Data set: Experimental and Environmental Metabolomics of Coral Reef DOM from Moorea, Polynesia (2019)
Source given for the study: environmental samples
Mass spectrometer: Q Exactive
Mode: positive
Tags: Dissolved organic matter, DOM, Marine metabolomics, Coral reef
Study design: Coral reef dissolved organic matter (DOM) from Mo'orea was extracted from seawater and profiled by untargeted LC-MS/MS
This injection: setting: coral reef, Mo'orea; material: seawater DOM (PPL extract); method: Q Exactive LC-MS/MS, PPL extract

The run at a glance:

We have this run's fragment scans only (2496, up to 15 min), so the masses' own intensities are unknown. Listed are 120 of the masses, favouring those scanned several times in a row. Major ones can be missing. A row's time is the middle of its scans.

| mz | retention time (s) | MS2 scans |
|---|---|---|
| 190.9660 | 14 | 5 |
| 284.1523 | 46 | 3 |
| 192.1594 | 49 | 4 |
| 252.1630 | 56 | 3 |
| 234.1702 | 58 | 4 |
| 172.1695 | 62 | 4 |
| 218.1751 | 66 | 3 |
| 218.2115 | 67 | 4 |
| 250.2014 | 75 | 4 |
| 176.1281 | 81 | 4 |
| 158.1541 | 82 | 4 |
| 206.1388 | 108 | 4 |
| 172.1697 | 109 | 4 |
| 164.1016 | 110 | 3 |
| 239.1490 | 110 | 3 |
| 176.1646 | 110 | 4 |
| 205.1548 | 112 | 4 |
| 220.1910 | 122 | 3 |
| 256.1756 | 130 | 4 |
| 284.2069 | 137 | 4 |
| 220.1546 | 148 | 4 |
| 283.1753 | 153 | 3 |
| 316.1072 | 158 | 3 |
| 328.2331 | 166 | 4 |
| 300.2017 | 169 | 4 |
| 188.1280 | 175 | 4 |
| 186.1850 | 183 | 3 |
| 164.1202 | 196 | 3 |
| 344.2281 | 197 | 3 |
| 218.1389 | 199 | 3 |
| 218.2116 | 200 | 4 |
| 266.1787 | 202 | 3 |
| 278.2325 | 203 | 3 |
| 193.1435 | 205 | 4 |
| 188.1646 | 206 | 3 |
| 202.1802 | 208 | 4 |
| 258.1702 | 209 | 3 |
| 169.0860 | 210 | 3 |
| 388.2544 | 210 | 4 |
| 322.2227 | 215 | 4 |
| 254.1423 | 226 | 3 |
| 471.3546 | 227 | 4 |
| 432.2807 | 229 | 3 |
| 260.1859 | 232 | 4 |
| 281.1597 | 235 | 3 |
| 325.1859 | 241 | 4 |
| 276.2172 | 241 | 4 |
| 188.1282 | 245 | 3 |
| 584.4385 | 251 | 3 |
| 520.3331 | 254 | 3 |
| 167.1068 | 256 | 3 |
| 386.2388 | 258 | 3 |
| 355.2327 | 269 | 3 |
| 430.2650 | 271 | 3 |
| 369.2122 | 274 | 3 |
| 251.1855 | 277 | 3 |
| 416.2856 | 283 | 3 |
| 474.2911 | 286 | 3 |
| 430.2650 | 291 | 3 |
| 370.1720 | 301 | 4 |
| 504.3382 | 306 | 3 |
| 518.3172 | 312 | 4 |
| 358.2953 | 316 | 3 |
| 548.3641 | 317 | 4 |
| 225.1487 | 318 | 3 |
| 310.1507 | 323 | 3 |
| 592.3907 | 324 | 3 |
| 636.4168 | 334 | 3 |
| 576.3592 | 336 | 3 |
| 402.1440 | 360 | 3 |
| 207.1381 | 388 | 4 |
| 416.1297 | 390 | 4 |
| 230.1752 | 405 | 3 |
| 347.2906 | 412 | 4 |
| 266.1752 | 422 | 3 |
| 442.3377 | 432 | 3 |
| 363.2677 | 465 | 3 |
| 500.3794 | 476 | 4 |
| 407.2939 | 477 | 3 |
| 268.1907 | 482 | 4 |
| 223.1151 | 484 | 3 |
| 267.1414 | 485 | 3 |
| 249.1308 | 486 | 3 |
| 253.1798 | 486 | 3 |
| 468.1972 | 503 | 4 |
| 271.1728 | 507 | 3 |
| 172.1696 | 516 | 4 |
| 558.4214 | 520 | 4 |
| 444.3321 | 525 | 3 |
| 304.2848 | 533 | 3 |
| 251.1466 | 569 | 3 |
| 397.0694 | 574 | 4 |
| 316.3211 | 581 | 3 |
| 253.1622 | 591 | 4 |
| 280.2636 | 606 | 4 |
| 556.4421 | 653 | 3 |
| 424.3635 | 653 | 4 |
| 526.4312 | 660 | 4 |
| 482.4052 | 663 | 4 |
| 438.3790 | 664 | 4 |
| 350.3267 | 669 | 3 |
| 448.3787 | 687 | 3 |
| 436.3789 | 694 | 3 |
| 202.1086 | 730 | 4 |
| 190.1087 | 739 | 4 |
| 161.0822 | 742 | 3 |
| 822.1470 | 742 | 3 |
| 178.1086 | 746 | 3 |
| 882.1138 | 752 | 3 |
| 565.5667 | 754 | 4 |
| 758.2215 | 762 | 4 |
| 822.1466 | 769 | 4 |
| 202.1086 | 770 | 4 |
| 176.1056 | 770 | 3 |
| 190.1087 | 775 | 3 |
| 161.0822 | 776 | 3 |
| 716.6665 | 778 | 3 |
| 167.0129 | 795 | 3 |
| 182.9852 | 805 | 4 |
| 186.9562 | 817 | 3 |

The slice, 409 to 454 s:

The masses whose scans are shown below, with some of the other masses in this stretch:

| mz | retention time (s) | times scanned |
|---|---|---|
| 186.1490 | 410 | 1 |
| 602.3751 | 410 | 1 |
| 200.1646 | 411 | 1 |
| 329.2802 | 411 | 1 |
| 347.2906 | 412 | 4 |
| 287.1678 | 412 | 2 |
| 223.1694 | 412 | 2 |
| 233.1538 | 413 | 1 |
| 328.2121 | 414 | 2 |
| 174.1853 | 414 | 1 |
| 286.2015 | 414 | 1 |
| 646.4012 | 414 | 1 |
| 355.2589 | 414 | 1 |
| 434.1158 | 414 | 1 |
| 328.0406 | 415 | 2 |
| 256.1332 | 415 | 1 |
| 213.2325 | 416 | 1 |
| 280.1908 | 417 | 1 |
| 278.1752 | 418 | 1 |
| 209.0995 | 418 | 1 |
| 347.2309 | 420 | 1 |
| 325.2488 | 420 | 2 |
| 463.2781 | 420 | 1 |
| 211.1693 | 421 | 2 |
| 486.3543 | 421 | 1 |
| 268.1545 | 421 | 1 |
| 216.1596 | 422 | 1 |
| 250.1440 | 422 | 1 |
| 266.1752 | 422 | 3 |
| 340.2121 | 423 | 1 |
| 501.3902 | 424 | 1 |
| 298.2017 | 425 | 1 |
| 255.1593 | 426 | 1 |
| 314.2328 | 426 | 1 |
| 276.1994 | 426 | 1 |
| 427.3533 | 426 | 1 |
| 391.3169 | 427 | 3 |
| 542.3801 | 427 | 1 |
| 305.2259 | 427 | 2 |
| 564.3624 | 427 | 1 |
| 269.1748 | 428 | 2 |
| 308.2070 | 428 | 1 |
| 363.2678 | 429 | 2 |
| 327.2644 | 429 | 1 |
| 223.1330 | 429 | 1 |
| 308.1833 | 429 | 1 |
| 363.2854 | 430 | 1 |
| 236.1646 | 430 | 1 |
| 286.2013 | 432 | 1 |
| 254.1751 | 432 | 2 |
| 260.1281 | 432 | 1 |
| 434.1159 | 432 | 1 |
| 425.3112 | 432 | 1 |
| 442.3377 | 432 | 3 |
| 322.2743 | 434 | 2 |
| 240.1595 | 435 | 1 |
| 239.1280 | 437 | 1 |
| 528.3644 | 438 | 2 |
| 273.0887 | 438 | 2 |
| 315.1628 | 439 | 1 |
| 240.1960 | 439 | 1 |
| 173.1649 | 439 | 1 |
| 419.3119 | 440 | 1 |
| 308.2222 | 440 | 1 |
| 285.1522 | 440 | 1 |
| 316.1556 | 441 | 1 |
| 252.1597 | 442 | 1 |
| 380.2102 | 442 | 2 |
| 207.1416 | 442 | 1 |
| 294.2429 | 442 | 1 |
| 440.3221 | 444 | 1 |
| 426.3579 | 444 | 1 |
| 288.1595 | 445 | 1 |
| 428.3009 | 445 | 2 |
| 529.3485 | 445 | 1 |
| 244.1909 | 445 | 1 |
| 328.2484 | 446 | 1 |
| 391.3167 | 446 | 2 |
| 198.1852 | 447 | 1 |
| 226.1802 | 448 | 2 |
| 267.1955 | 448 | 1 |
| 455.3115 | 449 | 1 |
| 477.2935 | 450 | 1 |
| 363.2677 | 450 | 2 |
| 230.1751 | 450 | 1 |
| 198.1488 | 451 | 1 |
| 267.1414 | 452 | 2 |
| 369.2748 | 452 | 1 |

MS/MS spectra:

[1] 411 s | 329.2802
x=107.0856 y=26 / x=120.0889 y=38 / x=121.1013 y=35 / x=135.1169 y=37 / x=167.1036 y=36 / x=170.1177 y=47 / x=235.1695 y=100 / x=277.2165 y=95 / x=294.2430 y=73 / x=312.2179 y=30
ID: Best ion formula, uncertain: C18H37N2O3+. Another ion of the same compound would help confirm this. Estimated probability 0.89.
Annotated peaks:
- 294.2430 C18H32NO2+ (loss of H2O + NH3)
- 170.1177 C9H16NO2+ (loss of C9H21NO)
- 135.1169 C10H15+
- 121.1013 C9H13+
- 107.0856 C8H11+

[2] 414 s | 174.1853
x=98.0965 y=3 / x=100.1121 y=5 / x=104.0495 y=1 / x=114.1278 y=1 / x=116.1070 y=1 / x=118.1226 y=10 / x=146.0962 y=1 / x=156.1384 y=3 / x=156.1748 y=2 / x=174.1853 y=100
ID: Tentatively 2-(dibutylamino)ethanol, CCCCN(CCO)CCCC or a related isomer (C10H23NO, [M+H]+). Estimated probability 0.51.
Candidates for C10H23NO [M+H]+, with the chance of each:
- 2-(dibutylamino)ethanol, CCCCN(CCO)CCCC (36%)
- something else (64%)
Annotated peaks:
- 174.1853 C10H24NO+ precursor
- 156.1748 C10H22N+ (loss of H2O)
- 118.1226 C6H16NO+ (loss of C4H8)
- 116.1070 C6H14NO+ (loss of C4H10)
- 114.1278 C7H16N+ (loss of C3H8O)
- 100.1121 C6H14N+ (loss of C4H10O)

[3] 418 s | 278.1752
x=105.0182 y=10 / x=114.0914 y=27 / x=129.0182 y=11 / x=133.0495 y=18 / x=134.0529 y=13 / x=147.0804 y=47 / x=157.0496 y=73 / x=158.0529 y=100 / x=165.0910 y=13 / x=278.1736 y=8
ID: Best ion formula, uncertain: C16H24NO3+. Some main peaks are unassigned, so the spectrum may be mixed.

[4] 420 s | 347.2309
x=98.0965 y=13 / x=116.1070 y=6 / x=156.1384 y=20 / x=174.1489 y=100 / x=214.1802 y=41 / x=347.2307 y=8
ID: Likely formula C18H32N2O3 ([M+Na]+, ion C18H32N2NaO3+). Another ion of the same compound would help confirm this. Estimated probability 0.85.
Annotated peaks:
- 347.2307 C18H32N2NaO3+ precursor
- 214.1802 C12H24NO2+ (loss of C6H8NNaO)
- 174.1489 C9H20NO2+ (loss of C9H12NNaO)
- 156.1384 C9H18NO+ (loss of C9H14NNaO2)
- 116.1070 C6H14NO+
- 98.0965 C6H12N+

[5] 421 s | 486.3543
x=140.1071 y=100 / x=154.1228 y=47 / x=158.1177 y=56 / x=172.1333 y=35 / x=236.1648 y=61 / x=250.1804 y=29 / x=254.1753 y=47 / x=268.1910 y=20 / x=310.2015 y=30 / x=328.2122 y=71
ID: By mass alone: 172.1333 C9H18NO2+, 158.1177 C8H16NO2+, 154.1228 C9H16NO+, 140.1071 C8H14NO+. Ranked ion formulas (unconfirmed): C25H48N3O6+ 0.31. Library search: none.

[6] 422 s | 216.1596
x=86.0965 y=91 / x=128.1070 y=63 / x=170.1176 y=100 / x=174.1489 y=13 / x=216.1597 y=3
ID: Best structure, with high confidence: Ethyl 3-(N-butylacetamido)propionate, CCCCN(CCC(=O)OCC)C(C)=O (C11H21NO3, [M+H]+). Estimated probability 0.96.
Candidates for C11H21NO3 [M+H]+, with the chance of each:
- Ethyl 3-(N-butylacetamido)propionate, CCCCN(CCC(=O)OCC)C(C)=O (96%)
- something else (4%)
Annotated peaks:
- 216.1597 C11H22NO3+ precursor
- 174.1489 C9H20NO2+ (loss of C2H2O)
- 170.1176 C9H16NO2+ (loss of C2H6O)
- 128.1070 C7H14NO+ (*CN(CCCC)C(C)=O)
- 86.0965 C5H12N+ (loss of C6H10O3)

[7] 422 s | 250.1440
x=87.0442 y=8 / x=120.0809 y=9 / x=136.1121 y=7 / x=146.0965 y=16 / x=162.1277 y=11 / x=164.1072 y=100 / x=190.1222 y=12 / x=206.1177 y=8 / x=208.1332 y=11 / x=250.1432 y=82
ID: Composition C14H20NO3+; not identified further. Estimated probability 1.00.
Annotated peaks:
- 250.1432 C14H20NO3+ precursor
- 208.1332 C12H18NO2+ (loss of C2H2O)
- 206.1177 C12H16NO2+ (loss of C2H4O)
- 190.1222 C12H16NO+ (loss of C2H4O2)
- 164.1072 C10H14NO+ (loss of C4H6O2)
- 162.1277 C11H16N+ (loss of C3H4O3)
- 146.0965 C10H12N+ (loss of C4H8O3)
- 136.1121 C9H14N+ (loss of C5H6O3)
- 120.0809 C8H10N+ (loss of C6H10O3)
- 87.0442 C4H7O2+ (loss of C10H13NO)

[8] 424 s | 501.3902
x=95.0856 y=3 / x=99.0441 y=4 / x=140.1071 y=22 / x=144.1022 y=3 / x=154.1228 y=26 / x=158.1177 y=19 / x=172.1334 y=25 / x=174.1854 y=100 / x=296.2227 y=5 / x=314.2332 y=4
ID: Ranked ion formulas (unconfirmed): C27H53N2O6+ 0.88. Under C27H53N2O6+: assigned product ions: 314.2332 C17H32NO4+, 296.2227 C17H30NO3+, 174.1854 C10H24NO+, 172.1334 C9H18NO2+, 158.1177 C8H16NO2+, 154.1228 C9H16NO+, 140.1071 C8H14NO+. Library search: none.

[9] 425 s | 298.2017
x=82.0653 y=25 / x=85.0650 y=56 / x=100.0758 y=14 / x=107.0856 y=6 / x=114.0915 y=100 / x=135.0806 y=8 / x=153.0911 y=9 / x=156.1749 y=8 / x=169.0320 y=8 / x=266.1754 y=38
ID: Composition C16H28NO4+; not identified further. Estimated probability 0.96.
Annotated peaks:
- 266.1754 C15H24NO3+ (loss of CH4O)
- 156.1749 C10H22N+ (loss of C6H6O4)
- 153.0911 C9H13O2+ (loss of C7H15NO2)
- 135.0806 C9H11O+ (loss of C7H17NO3)
- 114.0915 C6H12NO+ (loss of C10H16O3)
- 107.0856 C8H11+ (loss of C8H17NO4)
- 100.0758 C5H10NO+ (loss of C11H18O3)
- 85.0650 C5H9O+
- 82.0653 C5H8N+

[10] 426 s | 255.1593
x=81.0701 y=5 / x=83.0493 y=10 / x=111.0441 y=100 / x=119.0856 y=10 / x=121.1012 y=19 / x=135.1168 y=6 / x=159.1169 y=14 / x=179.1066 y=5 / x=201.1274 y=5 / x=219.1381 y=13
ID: Likely formula C14H22O4 ([M+H]+, ion C14H23O4+). Estimated probability 0.98.
Annotated peaks:
- 219.1381 C14H19O2+ (loss of 2 H2O)
- 201.1274 C14H17O+ (loss of 3 H2O)
- 179.1066 C11H15O2+ (loss of C3H8O2)
- 159.1169 C12H15+
- 135.1168 C10H15+ (loss of C4H8O4)
- 121.1012 C9H13+ (loss of C5H10O4)
- 119.0856 C9H11+ (loss of C5H12O4)
- 111.0441 C6H7O2+ (loss of C8H16O2)
- 83.0493 C5H7O+ (loss of C9H16O3)
- 81.0701 C6H9+ (loss of C8H14O4)

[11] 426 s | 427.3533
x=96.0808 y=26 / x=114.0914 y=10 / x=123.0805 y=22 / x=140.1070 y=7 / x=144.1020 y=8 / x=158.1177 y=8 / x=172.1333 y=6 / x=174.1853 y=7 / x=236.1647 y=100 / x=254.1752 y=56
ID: By mass alone: 174.1853 C10H24NO+, 172.1333 C9H18NO2+, 158.1177 C8H16NO2+, 144.1020 C7H14NO2+, 140.1070 C8H14NO+, 123.0805 C8H11O+, 114.0914 C6H12NO+, 96.0808 C6H10N+. Ranked ion formulas (unconfirmed): C24H47N2O4+ 0.21. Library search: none.

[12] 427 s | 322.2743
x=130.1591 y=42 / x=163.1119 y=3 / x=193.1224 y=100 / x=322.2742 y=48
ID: Likely formula C20H35NO2 ([M+H]+, ion C20H36NO2+). Estimated probability 0.76.
Annotated peaks:
- 322.2742 C20H36NO2+ precursor
- 193.1224 C12H17O2+ (loss of C8H19N)
- 130.1591 C8H20N+ (loss of C12H16O2)

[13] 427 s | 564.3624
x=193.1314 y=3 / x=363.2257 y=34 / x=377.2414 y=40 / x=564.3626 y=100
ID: Likely formula C28H51N3O7 ([M+Na]+, ion C28H51N3NaO7+). Estimated probability 0.87.
Annotated peaks:
- 564.3626 C28H51N3NaO7+ precursor
- 377.2414 C19H34N2NaO4+ (loss of C9H17NO3)
- 363.2257 C18H32N2NaO4+
- 193.1314 C9H18N2NaO+

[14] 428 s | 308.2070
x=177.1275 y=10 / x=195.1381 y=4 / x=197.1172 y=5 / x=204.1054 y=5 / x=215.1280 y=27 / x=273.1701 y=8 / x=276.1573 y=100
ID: Likely formula C14H26O6 ([M+NH4]+, ion C14H30NO6+). Estimated probability 0.95.
Candidates for C14H26O6 [M+NH4]+, with the chance of each:
- 10-[2-(2-hydroxyethoxy)ethoxy]-10-oxodecanoic acid, O=C(O)CCCCCCCCC(=O)OCCOCCO (7%)
- COCCOCCOC(=O)CCCCCCCC(=O)O (in silico) (4%)
- something else (89%)
Annotated peaks:
- 273.1701 C14H25O5+ (loss of H2O + NH3)
- 215.1280 C11H19O4+
- 197.1172 C11H17O3+
- 195.1381 C12H19O2+
- 177.1275 C12H17O+

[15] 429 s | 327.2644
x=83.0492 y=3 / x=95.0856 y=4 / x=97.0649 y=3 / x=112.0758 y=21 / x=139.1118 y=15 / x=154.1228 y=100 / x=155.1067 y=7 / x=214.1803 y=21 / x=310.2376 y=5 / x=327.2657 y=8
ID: Composition C18H35N2O3+; not identified further. Estimated probability 0.97.
Annotated peaks:
- 327.2657 C18H35N2O3+ precursor
- 310.2376 C18H32NO3+ (loss of NH3)
- 214.1803 C12H24NO2+ (loss of C6H11NO)
- 155.1067 C9H15O2+ (loss of C9H20N2O)
- 154.1228 C9H16NO+ (loss of C9H19NO2)
- 139.1118 C9H15O+ (loss of C9H20N2O2)
- 112.0758 C6H10NO+

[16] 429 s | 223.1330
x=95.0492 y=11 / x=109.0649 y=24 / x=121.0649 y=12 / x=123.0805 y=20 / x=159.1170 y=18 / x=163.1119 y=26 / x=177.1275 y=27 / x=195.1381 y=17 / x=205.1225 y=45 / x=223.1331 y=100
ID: Composition C13H19O3+; not identified further. Estimated probability 1.00.
Annotated peaks:
- 223.1331 C13H19O3+ precursor
- 205.1225 C13H17O2+ (loss of H2O)
- 195.1381 C12H19O2+ (loss of CO)
- 177.1275 C12H17O+ (loss of CH2O2)
- 163.1119 C11H15O+ (loss of C2H4O2)
- 159.1170 C12H15+ (loss of CH2O2 + H2O)
- 123.0805 C8H11O+ (loss of C5H8O2)
- 121.0649 C8H9O+ (loss of C5H10O2)
- 109.0649 C7H9O+ (loss of C6H10O2)
- 95.0492 C6H7O+ (loss of C7H12O2)

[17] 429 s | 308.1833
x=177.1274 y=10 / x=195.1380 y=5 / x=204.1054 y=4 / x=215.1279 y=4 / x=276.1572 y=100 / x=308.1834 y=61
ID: Composition C15H27NNaO4+; not identified further. Another ion of the same compound would help confirm this. Estimated probability 0.98.
Annotated peaks:
- 308.1834 C15H27NNaO4+ precursor
- 276.1572 C14H23NNaO3+ (loss of CH4O)
- 215.1279 C11H19O4+ (loss of C4H8NNa)
- 195.1380 C12H19O2+ (loss of C3H8NNaO2)
- 177.1274 C12H17O+

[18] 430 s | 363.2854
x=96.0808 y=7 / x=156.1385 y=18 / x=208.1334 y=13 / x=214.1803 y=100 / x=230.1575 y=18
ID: Best ion formula, uncertain: C18H39N2O5+. Another ion of the same compound would help confirm this. Estimated probability 0.78.
Annotated peaks:
- 214.1803 C12H24NO2+ (loss of C6H15NO3)
- 156.1385 C9H18NO+
- 96.0808 C6H10N+

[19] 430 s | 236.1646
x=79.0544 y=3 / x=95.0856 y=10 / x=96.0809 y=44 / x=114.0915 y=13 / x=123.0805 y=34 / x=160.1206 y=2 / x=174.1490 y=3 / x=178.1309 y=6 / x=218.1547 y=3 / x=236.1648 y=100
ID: Composition C14H22NO2+; not identified further. Estimated probability 0.99.
Annotated peaks:
- 236.1648 C14H22NO2+ precursor
- 218.1547 C14H20NO+ (loss of H2O)
- 123.0805 C8H11O+ (loss of C6H11NO)
- 114.0915 C6H12NO+ (loss of C8H10O)
- 96.0809 C6H10N+ (loss of C8H12O2)
- 95.0856 C7H11+ (loss of C7H11NO2)
- 79.0544 C6H7+ (loss of C8H15NO2)

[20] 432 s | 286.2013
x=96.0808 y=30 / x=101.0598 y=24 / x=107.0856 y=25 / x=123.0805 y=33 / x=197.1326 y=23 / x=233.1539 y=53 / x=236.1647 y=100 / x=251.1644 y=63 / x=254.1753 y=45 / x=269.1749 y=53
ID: Composition C15H28NO4+; not identified further. Estimated probability 0.99.
Annotated peaks:
- 269.1749 C15H25O4+ (loss of NH3)
- 254.1753 C14H24NO3+ (loss of CH4O)
- 251.1644 C15H23O3+ (loss of H2O + NH3)
- 236.1647 C14H22NO2+
- 233.1539 C15H21O2+ (loss of 2 H2O + NH3)
- 197.1326 C15H17+
- 123.0805 C8H11O+ (loss of C7H17NO3)
- 107.0856 C8H11+ (loss of C7H17NO4)
- 101.0598 C5H9O2+ (loss of C10H19NO2)

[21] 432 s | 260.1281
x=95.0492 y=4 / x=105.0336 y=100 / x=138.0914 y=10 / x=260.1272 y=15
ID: Likely formula C15H17NO3 ([M+H]+, ion C15H18NO3+). Estimated probability 0.72.
Annotated peaks:
- 260.1272 C15H18NO3+ precursor
- 138.0914 C8H12NO+ (loss of C7H6O2)
- 105.0336 C7H5O+ (loss of C8H13NO2)

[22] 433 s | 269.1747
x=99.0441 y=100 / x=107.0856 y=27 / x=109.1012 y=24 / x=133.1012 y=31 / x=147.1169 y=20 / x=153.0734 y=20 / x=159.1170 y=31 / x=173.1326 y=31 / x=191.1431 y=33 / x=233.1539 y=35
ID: Composition C15H25O4+; not identified further. Estimated probability 1.00.
Annotated peaks:
- 233.1539 C15H21O2+ (loss of 2 H2O)
- 191.1431 C13H19O+ (loss of C2H6O3)
- 173.1326 C13H17+
- 159.1170 C12H15+
- 147.1169 C11H15+ (loss of C4H10O4)
- 133.1012 C10H13+ (loss of C5H12O4)
- 109.1012 C8H13+ (loss of C7H12O4)
- 107.0856 C8H11+ (loss of C7H14O4)
- 99.0441 C5H7O2+ (loss of C10H18O2)

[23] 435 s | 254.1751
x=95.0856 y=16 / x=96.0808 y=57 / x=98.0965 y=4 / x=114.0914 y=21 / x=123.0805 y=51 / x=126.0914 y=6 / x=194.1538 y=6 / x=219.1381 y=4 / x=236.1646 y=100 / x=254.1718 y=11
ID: Composition C14H24NO3+; not identified further. Estimated probability 1.00.
Annotated peaks:
- 236.1646 C14H22NO2+ (loss of H2O)
- 194.1538 C12H20NO+ (loss of C2H4O2)
- 126.0914 C7H12NO+ (loss of C7H12O2)
- 123.0805 C8H11O+ (loss of C6H13NO2)
- 114.0914 C6H12NO+ (loss of C8H12O2)
- 98.0965 C6H12N+ (loss of C8H12O3)
- 96.0808 C6H10N+ (loss of C8H14O3)
- 95.0856 C7H11+ (loss of C7H13NO3)

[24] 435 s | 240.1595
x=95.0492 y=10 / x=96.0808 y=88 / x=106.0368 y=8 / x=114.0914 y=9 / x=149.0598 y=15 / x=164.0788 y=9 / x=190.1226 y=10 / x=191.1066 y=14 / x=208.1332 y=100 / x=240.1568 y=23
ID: Composition C13H22NO3+; not identified further. Estimated probability 0.99.
Annotated peaks:
- 240.1568 C13H22NO3+ precursor
- 208.1332 C12H18NO2+ (loss of CH4O)
- 191.1066 C12H15O2+
- 190.1226 C12H16NO+
- 114.0914 C6H12NO+ (loss of C7H10O2)
- 96.0808 C6H10N+ (loss of C7H12O3)
- 95.0492 C6H7O+ (loss of C7H15NO2)

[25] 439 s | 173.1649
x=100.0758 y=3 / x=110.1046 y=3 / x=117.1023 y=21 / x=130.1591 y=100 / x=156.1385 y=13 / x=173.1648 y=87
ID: Likely formula C9H20N2O ([M+H]+, ion C9H21N2O+). Estimated probability 0.99.
Candidates for C9H20N2O [M+H]+, with the chance of each:
- 1,1-dibutylurea, CCCCN(CCCC)C(N)=O (46%)
- something else (54%)
Annotated peaks:
- 173.1648 C9H21N2O+ precursor
- 156.1385 C9H18NO+ (loss of NH3)
- 130.1591 C8H20N+ (loss of HNCO)
- 117.1023 C5H13N2O+ (loss of C4H8)

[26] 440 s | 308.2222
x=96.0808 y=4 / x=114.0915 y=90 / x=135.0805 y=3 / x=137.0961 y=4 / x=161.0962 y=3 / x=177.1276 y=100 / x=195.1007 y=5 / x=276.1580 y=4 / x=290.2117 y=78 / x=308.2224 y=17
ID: Likely formula C18H29NO3 ([M+H]+, ion C18H30NO3+). Estimated probability 0.86.
Annotated peaks:
- 308.2224 C18H30NO3+ precursor
- 290.2117 C18H28NO2+ (loss of H2O)
- 177.1276 C12H17O+ (loss of C6H13NO2)
- 137.0961 C9H13O+ (loss of C9H17NO2)
- 114.0915 C6H12NO+ (loss of C12H18O2)

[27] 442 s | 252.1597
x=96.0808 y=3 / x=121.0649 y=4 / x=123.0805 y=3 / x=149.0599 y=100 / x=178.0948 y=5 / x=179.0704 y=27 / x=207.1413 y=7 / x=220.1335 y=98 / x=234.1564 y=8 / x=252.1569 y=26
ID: Likely formula C14H21NO3 ([M+H]+, ion C14H22NO3+). Estimated probability 0.96.
Candidates for C14H21NO3 [M+H]+, with the chance of each:
- CCN(CC)C(=O)c1cccc(C(OC)OC)c1 (in silico) (14%)
- N,N-diethyl-4-methoxy-3-(methoxymethyl)benzamide, CCN(CC)C(=O)c1ccc(OC)c(COC)c1 (4%)
- something else (82%)
Annotated peaks:
- 252.1569 C14H22NO3+ precursor
- 220.1335 C13H18NO2+ (loss of CH4O)
- 179.0704 C10H11O3+ (loss of C4H11N)
- 149.0599 C9H9O2+ (loss of C5H13NO)
- 121.0649 C8H9O+ (loss of C6H13NO2)

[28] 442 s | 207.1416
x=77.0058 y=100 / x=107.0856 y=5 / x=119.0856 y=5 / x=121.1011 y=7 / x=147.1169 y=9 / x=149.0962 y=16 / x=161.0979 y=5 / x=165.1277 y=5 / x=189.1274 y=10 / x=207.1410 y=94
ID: Composition C10H23O2S+; not identified further. Another ion of the same compound would help confirm this. Estimated probability 0.95.
Annotated peaks:
- 207.1410 C10H23O2S+ precursor
- 121.1011 C9H13+
- 107.0856 C8H11+
- 77.0058 C2H5OS+ (loss of C8H18O)

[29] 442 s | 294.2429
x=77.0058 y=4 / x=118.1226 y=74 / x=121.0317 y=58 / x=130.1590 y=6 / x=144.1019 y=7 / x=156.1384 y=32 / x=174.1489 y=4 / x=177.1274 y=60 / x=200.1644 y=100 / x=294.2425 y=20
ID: Composition C18H32NO2+; not identified further. Estimated probability 0.94.
Annotated peaks:
- 294.2425 C18H32NO2+ precursor
- 200.1644 C11H22NO2+ (loss of C7H10)
- 177.1274 C12H17O+ (loss of C6H15NO)
- 174.1489 C9H20NO2+ (loss of C9H12)
- 156.1384 C9H18NO+ (loss of C9H14O)
- 144.1019 C7H14NO2+ (loss of C11H18)
- 130.1590 C8H20N+ (loss of C10H12O2)
- 118.1226 C6H16NO+ (loss of C12H16O)

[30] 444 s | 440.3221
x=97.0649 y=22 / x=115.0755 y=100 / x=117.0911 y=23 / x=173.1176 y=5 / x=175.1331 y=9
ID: Likely formula C21H42O8 ([M+NH4]+, ion C21H46NO8+). Estimated probability 0.98. Likely class: Organooxygen compounds.
Candidates for C21H42O8 [M+NH4]+, with the chance of each:
- CC(O)COC(C)COC(C)COC(C)COC(C)COC(C)COCC1CO1 (in silico) (13%)
- something else (87%)
Annotated peaks:
- 175.1331 C9H19O3+
- 173.1176 C9H17O3+
- 117.0911 C6H13O2+
- 115.0755 C6H11O2+
- 97.0649 C6H9O+

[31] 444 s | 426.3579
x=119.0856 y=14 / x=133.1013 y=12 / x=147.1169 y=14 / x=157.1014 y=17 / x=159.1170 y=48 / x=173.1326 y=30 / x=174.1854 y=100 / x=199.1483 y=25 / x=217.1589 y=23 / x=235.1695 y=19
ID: Best ion formula, uncertain: C25H48NO4+. Estimated probability 0.72.
Annotated peaks:
- 217.1589 C15H21O+
- 199.1483 C15H19+
- 174.1854 C10H24NO+
- 173.1326 C13H17+
- 159.1170 C12H15+
- 157.1014 C12H13+
- 147.1169 C11H15+
- 133.1013 C10H13+
- 119.0856 C9H11+

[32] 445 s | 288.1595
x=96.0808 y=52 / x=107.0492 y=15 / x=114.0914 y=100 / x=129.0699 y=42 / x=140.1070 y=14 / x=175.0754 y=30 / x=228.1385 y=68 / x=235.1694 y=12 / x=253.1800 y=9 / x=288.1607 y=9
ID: Composition C17H22NO3+; not identified further. Estimated probability 1.00.
Annotated peaks:
- 288.1607 C17H22NO3+ precursor
- 228.1385 C15H18NO+ (loss of C2H4O2)
- 175.0754 C11H11O2+ (loss of C6H11NO)
- 140.1070 C8H14NO+ (loss of C9H8O2)
- 129.0699 C10H9+ (loss of C7H13NO3)
- 114.0914 C6H12NO+ (loss of C11H10O2)
- 107.0492 C7H7O+ (loss of C10H15NO2)
- 96.0808 C6H10N+ (loss of C11H12O3)

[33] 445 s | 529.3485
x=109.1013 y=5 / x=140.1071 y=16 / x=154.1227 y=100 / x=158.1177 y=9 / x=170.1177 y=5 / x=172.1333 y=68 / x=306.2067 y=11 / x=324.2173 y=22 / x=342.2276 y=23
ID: Best ion formula, uncertain: C27H49N2O8+. Estimated probability 0.51.
Annotated peaks:
- 342.2276 C18H32NO5+ (loss of C9H17NO3)
- 324.2173 C18H30NO4+
- 306.2067 C18H28NO3+
- 172.1333 C9H18NO2+
- 170.1177 C9H16NO2+
- 158.1177 C8H16NO2+
- 154.1227 C9H16NO+
- 140.1071 C8H14NO+
- 109.1013 C8H13+

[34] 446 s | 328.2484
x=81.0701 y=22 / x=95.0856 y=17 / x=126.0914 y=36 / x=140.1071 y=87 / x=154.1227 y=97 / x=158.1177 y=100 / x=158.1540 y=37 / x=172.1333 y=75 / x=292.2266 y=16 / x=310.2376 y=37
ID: Composition C18H34NO4+; not identified further. Estimated probability 1.00.
Annotated peaks:
- 310.2376 C18H32NO3+ (loss of H2O)
- 292.2266 C18H30NO2+ (loss of 2 H2O)
- 172.1333 C9H18NO2+ (loss of C9H16O2)
- 158.1540 C9H20NO+ (loss of C9H14O3)
- 158.1177 C8H16NO2+ (loss of C10H18O2)
- 154.1227 C9H16NO+ (loss of C9H18O3)
- 140.1071 C8H14NO+ (loss of C10H20O3)
- 126.0914 C7H12NO+
- 95.0856 C7H11+
- 81.0701 C6H9+

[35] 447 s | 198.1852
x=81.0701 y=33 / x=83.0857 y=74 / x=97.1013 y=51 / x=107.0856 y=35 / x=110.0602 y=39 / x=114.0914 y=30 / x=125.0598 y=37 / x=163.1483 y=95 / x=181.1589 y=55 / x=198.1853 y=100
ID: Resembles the [M+H-H2O]+ spectrum of 3-hydroxylauric acid (CCCCCCCCCC(O)CC(=O)O, m/z 199.1693); the precursor differs by +HN -O. That gives C12H24NO+. Probably O replaced by NH (such as acid to amide); the site is not known. The formula is firmer than the structure.
Annotated peaks:
- 198.1853 C12H24NO+ precursor
- 181.1589 C12H21O+ (loss of NH3)
- 163.1483 C12H19+ (loss of H2O + NH3)
- 114.0914 C6H12NO+ (loss of C6H12)
- 107.0856 C8H11+
- 97.1013 C7H13+ (loss of C5H11NO)
- 83.0857 C6H11+ (loss of C6H13NO)
- 81.0701 C6H9+ (loss of C6H15NO)

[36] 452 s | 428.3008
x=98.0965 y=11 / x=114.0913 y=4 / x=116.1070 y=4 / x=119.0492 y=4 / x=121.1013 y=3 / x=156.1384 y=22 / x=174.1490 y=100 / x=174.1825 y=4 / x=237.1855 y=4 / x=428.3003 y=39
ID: Best ion formula, uncertain: C23H42NO6+. Estimated probability 0.85.
Annotated peaks:
- 428.3003 C23H42NO6+ precursor
- 174.1490 C9H20NO2+
- 156.1384 C9H18NO+
- 119.0492 C8H7O+
- 116.1070 C6H14NO+
- 98.0965 C6H12N+

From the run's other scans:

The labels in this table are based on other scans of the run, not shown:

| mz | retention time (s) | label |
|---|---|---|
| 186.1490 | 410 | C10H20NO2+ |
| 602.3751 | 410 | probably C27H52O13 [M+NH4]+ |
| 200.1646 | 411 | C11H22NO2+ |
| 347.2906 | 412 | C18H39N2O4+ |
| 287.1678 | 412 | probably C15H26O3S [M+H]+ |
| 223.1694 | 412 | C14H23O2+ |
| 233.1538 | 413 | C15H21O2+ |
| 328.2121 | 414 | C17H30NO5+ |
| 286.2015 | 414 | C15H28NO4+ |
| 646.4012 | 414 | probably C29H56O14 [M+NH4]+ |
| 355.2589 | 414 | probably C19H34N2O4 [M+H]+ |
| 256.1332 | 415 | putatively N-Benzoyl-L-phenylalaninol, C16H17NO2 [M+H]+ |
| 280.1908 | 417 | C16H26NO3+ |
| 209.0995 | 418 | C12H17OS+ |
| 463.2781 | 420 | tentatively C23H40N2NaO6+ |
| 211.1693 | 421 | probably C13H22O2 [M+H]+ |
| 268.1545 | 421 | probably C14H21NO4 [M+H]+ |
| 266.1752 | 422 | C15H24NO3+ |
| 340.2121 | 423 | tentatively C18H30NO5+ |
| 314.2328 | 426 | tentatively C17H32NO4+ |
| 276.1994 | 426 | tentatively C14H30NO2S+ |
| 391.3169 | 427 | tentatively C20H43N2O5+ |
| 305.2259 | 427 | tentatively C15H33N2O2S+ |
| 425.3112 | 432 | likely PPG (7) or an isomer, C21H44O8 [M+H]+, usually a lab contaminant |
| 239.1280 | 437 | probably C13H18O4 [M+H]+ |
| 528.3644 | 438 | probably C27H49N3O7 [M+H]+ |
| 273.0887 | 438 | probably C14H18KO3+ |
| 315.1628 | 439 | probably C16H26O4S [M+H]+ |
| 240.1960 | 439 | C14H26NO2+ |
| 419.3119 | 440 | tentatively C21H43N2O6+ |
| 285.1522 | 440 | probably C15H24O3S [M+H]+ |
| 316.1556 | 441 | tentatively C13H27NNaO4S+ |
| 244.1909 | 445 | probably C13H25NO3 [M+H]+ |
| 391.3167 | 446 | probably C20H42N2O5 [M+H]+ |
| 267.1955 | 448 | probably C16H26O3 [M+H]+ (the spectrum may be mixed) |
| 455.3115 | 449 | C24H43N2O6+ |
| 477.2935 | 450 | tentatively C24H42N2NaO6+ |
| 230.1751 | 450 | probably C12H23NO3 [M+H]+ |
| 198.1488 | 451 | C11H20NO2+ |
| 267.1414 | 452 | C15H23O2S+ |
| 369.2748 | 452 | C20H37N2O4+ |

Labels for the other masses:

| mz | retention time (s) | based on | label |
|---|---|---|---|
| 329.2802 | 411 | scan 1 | tentatively C18H37N2O3+ |
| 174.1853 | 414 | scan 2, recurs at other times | tentatively 2-(dibutylamino)ethanol or an isomer, C10H23NO [M+H]+, usually a lab contaminant (perhaps background, or a peak's tail) |
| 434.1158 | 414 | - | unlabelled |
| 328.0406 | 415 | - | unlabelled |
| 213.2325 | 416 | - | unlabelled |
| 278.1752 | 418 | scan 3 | tentatively C16H24NO3+ (the spectrum may be mixed) |
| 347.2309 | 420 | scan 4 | probably C18H32N2O3 [M+Na]+ |
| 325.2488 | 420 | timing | probably [M+H]+ of the molecule that gives 347.2309 (C18H32N2O3) |
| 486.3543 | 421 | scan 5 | unlabelled |
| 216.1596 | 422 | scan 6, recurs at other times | Ethyl 3-(N-butylacetamido)propionate, C11H21NO3 [M+H]+ (perhaps background, or a peak's tail) |
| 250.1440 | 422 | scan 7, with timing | probably [M+H-H2O]+ of the molecule that gives 268.1545 (C14H21NO4) |
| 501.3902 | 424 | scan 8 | unlabelled |
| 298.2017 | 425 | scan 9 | C16H28NO4+ |
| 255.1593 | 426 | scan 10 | probably C14H22O4 [M+H]+ |
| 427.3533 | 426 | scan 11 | unlabelled |
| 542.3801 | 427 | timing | probably [M+H]+ of the molecule that gives 564.3624 (C28H51N3O7) |
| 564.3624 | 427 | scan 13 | probably C28H51N3O7 [M+Na]+ |
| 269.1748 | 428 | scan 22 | C15H25O4+ |
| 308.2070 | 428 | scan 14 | probably C14H26O6 [M+NH4]+ |
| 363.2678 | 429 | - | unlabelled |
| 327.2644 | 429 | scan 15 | C18H35N2O3+ |
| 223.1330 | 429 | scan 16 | C13H19O3+ |
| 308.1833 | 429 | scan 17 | probably C15H27NNaO4+ |
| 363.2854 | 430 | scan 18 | tentatively C18H39N2O5+ |
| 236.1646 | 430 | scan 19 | C14H22NO2+ |
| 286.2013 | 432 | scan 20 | C15H28NO4+ |
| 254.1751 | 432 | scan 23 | C14H24NO3+ |
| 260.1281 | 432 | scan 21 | probably C15H17NO3 [M+H]+ |
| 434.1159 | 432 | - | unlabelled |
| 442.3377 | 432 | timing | probably [M+NH4]+ of the molecule that gives 425.3112 (likely PPG (7) or an isomer), usually a lab contaminant |
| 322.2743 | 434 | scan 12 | probably C20H35NO2 [M+H]+ |
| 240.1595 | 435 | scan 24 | C13H22NO3+ |
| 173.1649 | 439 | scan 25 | probably C9H20N2O [M+H]+ |
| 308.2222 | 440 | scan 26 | probably C18H29NO3 [M+H]+ |
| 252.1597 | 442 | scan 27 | probably C14H21NO3 [M+H]+ |
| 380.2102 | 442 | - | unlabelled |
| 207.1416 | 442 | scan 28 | probably C10H23O2S+ |
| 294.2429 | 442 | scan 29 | C18H32NO2+ |
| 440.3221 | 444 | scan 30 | probably C21H42O8 [M+NH4]+ |
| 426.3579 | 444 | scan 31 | tentatively C25H48NO4+ |
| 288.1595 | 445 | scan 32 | C17H22NO3+ |
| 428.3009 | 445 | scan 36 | tentatively C23H42NO6+ |
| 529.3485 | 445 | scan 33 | tentatively C27H49N2O8+ |
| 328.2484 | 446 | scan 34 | C18H34NO4+ |
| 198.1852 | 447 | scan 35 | C12H24NO+ |
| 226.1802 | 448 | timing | probably [M+H-H2O]+ of the molecule that gives 244.1909 (C13H25NO3) |
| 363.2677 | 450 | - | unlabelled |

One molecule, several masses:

- At 420 s, 2 masses probably come from one molecule, C18H32N2O3: 347.2309 [M+Na]+ and 325.2488 [M+H]+.
- At 421 s, 2 masses probably come from one molecule, C14H21NO4: 268.1545 [M+H]+ and 250.1440 [M+H-H2O]+.
- At 427 s, 2 masses probably come from one molecule, C28H51N3O7: 564.3624 [M+Na]+ and 542.3801 [M+H]+.
- At 432 s, 2 masses probably come from one molecule, likely PPG (7) or an isomer (C21H44O8), usually a lab contaminant: 425.3112 [M+H]+ and 442.3377 [M+NH4]+.
- At 445 s, 2 masses probably come from one molecule, C13H25NO3: 244.1909 [M+H]+ and 226.1802 [M+H-H2O]+.